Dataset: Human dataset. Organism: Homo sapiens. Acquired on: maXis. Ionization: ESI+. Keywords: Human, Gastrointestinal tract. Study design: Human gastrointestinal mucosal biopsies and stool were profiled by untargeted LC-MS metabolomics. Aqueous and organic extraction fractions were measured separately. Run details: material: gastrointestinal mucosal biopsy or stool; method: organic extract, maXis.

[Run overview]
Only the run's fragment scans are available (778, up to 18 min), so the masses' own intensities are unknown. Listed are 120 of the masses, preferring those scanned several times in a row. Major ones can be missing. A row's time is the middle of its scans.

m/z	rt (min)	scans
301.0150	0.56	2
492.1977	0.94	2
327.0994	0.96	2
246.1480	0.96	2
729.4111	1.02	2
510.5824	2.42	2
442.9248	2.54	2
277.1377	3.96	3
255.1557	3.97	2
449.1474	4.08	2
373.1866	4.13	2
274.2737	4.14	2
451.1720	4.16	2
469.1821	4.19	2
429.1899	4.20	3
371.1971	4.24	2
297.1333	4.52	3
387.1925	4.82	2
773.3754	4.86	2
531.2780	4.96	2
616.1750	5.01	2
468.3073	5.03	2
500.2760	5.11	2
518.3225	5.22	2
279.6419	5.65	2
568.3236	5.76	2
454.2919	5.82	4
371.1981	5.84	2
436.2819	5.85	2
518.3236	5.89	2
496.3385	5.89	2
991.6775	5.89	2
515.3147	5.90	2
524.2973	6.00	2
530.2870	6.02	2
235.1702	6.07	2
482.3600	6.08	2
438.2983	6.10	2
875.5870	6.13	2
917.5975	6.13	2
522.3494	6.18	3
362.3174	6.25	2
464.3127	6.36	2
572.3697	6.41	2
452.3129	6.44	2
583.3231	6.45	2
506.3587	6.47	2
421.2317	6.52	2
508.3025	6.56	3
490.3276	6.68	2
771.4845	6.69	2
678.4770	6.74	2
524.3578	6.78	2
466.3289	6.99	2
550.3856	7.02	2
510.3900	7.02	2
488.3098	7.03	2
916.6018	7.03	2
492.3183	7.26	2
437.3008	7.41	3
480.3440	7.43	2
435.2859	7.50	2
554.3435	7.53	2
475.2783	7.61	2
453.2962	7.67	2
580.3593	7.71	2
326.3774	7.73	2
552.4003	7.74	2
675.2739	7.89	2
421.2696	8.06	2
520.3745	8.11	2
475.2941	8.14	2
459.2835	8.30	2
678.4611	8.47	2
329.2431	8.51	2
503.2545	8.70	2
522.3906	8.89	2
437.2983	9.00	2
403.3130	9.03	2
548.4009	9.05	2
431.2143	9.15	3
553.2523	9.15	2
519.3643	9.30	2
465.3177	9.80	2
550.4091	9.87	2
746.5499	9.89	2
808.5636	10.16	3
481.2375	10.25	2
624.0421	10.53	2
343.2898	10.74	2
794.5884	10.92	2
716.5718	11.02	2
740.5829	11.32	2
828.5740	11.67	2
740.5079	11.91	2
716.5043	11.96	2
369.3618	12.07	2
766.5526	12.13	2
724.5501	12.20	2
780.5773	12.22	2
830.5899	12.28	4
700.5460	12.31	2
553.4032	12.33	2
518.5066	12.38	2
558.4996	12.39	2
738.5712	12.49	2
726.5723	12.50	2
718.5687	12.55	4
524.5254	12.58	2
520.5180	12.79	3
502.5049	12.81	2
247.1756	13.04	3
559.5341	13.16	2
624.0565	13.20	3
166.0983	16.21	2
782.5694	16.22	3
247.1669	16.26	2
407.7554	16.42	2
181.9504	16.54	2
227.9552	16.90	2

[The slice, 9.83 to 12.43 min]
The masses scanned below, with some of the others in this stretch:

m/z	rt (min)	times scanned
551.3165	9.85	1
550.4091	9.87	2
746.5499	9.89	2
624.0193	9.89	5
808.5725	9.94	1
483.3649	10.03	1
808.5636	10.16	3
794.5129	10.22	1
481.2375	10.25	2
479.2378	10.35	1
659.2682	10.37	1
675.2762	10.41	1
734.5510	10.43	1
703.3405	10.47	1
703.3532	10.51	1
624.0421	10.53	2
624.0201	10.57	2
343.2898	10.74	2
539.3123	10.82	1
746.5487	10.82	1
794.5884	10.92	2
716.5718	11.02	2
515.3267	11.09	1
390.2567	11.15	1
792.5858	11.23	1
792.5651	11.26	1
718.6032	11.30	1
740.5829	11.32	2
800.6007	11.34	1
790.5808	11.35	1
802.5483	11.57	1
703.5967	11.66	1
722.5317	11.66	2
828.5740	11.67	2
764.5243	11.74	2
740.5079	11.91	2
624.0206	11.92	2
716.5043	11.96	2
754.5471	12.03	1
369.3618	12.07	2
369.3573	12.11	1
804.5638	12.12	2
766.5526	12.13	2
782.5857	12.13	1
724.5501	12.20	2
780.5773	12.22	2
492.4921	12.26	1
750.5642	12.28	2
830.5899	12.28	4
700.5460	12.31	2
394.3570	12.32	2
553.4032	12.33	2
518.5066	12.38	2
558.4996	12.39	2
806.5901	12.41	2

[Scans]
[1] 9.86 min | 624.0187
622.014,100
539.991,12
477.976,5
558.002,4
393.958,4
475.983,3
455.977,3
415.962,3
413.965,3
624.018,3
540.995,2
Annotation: Likely inorganic or metal-containing ion.

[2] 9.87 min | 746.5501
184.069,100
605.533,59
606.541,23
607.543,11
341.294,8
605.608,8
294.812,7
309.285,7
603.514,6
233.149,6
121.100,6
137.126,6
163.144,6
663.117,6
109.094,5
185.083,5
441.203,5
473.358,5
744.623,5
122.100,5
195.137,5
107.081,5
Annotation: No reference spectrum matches. Formula: undetermined. Neutral losses: C2H8NO4P to 605.533. Small ions: 163.144 C7H19N2O2+.

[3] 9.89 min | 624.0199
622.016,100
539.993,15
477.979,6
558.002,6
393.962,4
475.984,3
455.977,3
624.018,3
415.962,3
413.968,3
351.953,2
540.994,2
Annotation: Likely inorganic or metal-containing ion.

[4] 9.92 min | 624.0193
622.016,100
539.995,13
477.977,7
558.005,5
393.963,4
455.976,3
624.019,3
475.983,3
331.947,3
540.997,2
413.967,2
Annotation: Likely inorganic or metal-containing ion.

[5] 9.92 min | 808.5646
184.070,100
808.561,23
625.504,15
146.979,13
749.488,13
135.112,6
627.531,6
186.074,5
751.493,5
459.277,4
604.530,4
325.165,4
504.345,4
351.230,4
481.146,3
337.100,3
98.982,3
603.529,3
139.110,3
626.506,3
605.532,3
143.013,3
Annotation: Ion formula probably C42H83NO11P+. A better scan would help confirm this.

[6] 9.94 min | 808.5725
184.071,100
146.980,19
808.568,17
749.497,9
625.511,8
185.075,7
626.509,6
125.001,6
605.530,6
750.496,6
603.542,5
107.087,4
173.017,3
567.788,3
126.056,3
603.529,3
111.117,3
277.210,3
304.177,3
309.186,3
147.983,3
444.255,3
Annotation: Ion formula probably C42H83NO11P+.

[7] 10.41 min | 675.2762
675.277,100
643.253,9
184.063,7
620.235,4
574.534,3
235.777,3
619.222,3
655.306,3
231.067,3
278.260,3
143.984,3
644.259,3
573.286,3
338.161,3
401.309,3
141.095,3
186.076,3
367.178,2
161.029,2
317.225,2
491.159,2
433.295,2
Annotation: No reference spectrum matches. Formula: undetermined. Neutral losses: CH4O to 643.253.

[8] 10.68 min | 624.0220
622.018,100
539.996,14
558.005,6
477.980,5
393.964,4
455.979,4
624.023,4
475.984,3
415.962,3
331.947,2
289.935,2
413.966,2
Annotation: Likely inorganic or metal-containing ion.

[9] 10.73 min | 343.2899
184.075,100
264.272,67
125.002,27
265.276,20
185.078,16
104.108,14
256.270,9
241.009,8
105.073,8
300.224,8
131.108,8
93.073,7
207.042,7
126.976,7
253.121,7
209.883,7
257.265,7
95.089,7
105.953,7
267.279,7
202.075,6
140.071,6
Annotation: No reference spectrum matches. Formula: undetermined. Small ions: 104.108 C5H14NO+.

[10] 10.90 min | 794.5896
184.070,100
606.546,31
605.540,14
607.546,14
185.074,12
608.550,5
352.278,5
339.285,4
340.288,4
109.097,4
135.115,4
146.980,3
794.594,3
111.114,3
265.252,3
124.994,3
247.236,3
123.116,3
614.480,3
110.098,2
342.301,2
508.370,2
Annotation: Ion formula probably C42H85NO10P+.

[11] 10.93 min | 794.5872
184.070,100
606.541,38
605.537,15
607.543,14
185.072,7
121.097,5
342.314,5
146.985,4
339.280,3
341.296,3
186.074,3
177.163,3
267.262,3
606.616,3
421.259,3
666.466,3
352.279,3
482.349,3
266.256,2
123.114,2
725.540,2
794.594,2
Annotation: Ion formula probably C42H85NO10P+.

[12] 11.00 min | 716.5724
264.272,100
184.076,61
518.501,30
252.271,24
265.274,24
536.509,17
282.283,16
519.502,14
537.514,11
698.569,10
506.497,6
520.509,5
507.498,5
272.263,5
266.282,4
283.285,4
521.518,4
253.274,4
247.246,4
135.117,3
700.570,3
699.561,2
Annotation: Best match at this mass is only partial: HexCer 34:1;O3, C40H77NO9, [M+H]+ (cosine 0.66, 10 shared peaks). Formula: undetermined. Neutral losses: C6H12O6 to 536.509.

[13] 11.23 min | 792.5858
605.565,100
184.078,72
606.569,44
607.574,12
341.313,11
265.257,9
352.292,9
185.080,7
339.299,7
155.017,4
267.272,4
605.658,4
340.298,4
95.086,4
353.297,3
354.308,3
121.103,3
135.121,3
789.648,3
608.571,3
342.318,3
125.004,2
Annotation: Ion formula probably C46H83NO7P+. Another ion of the same compound would help confirm this.

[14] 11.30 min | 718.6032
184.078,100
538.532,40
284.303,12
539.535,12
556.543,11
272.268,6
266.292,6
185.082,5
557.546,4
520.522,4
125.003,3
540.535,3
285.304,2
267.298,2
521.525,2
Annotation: Ion formula probably C44H80NO6+. A better scan would help confirm this. Some main peaks are unassigned, so the spectrum may be mixed.

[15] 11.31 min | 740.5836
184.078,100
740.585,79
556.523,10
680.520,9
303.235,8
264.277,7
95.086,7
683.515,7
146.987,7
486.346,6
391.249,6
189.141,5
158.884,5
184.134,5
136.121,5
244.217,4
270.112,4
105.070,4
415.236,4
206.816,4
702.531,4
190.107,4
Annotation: Ion formula probably C44H79NNaO6+. Another ion of the same compound would help confirm this.

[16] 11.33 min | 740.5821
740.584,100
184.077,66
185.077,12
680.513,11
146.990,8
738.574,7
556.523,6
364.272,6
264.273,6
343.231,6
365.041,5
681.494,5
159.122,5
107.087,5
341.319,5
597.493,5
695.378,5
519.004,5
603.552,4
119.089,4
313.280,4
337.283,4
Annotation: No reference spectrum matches. Formula: undetermined. Small ions: 107.087 C8H11+.

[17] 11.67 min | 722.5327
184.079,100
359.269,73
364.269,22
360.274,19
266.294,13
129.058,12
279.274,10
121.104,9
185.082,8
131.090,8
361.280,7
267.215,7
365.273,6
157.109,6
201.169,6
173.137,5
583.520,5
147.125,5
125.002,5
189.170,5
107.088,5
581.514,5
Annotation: Ion formula probably C38H77NO9P+.

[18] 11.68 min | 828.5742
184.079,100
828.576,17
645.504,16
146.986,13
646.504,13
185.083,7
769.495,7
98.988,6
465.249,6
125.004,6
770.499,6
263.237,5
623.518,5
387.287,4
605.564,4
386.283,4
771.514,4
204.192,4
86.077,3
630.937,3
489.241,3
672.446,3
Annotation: Ion formula probably C45H83NO10P+. Some main peaks are unassigned, so the spectrum may be mixed.

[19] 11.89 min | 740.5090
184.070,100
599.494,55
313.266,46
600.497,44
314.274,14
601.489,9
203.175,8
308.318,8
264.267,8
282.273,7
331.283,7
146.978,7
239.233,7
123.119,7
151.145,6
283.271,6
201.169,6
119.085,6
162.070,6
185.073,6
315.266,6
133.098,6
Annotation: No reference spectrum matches. Formula: undetermined. Neutral losses: C2H8NO4P to 599.494. Small ions: 123.119 C9H15+.

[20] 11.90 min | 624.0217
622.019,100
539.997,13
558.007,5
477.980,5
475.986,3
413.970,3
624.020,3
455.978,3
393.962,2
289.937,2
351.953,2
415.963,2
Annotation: Likely inorganic or metal-containing ion.

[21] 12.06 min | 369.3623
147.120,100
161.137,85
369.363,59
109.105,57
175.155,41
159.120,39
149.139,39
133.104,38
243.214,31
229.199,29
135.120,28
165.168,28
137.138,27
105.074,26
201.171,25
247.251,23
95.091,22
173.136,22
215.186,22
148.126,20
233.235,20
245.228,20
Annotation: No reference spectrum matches. Formula: undetermined. Small ions: 149.139 C5H17N4O+.

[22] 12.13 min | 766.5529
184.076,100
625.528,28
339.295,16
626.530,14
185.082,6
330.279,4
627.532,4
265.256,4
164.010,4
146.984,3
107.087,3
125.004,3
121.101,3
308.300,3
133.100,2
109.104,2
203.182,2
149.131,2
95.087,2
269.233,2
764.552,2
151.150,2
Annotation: Ion formula probably C40H81NO10P+. A better scan would help confirm this.
Peaks: 626.530 = C37H73NO4P+ (C3H8O6 lost); 330.279 = C22H36NO+; 184.076 = C12H10NO+

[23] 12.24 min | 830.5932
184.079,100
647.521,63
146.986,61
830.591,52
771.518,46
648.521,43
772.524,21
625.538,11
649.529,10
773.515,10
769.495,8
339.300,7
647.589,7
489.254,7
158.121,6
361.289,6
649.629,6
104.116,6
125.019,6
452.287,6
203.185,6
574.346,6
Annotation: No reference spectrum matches. Formula: undetermined. Neutral losses: C3H9N to 771.518.

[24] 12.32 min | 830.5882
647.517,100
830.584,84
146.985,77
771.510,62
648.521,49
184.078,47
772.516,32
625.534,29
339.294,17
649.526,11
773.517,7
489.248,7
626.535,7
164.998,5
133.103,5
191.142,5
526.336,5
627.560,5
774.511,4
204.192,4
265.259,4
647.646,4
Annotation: Ion formula probably C43H86NNaO10P+. Another ion of the same compound would help confirm this.
Peaks: 830.584 = precursor; 772.516 = C39H76NNaO10P+ (C4H10 lost); 771.510 = C40H77NaO10P+ (C3H9N lost); 146.985 = C4H4O4P+

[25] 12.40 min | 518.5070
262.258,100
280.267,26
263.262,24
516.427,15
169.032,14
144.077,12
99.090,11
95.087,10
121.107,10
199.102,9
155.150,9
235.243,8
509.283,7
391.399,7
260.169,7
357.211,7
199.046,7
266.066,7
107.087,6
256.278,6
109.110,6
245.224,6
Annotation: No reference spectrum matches. Formula: undetermined. Small ions: 107.087 C8H11+, 95.087 C7H11+.

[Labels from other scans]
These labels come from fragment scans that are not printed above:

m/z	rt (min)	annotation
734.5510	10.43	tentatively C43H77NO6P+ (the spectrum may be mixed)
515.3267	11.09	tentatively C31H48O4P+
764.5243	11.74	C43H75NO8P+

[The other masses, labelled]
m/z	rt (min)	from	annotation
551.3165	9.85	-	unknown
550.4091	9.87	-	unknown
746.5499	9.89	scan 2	unknown
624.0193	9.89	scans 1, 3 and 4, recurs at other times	probably an inorganic or metal-containing ion (perhaps background, or a peak's tail)
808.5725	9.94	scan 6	tentatively C42H83NO11P+
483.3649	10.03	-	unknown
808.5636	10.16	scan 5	tentatively C42H83NO11P+
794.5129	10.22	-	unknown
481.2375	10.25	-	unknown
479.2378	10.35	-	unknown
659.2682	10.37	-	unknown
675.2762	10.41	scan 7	unknown
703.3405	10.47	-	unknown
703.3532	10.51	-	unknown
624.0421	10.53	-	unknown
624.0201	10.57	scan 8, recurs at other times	probably an inorganic or metal-containing ion (perhaps background, or a peak's tail)
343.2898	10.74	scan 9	unknown
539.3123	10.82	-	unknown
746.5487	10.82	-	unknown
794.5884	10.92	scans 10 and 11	tentatively C42H85NO10P+
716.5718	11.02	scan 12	unknown
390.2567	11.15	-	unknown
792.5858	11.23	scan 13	tentatively C46H83NO7P+
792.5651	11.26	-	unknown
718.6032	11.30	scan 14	tentatively C44H80NO6+ (the spectrum may be mixed)
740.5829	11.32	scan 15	tentatively C44H79NNaO6+
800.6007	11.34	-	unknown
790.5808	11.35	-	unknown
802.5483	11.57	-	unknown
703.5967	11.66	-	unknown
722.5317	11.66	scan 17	tentatively C38H77NO9P+
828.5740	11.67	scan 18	tentatively C45H83NO10P+ (the spectrum may be mixed)
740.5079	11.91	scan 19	unknown
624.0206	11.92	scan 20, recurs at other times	probably an inorganic or metal-containing ion (perhaps background, or a peak's tail)
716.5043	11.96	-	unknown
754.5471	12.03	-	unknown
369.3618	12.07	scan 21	unknown
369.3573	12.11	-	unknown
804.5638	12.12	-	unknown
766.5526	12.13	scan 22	tentatively C40H81NO10P+
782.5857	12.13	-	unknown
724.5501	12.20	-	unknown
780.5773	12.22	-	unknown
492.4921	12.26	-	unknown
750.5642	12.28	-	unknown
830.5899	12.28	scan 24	tentatively C43H86NNaO10P+
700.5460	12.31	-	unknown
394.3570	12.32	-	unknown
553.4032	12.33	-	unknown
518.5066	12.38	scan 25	unknown
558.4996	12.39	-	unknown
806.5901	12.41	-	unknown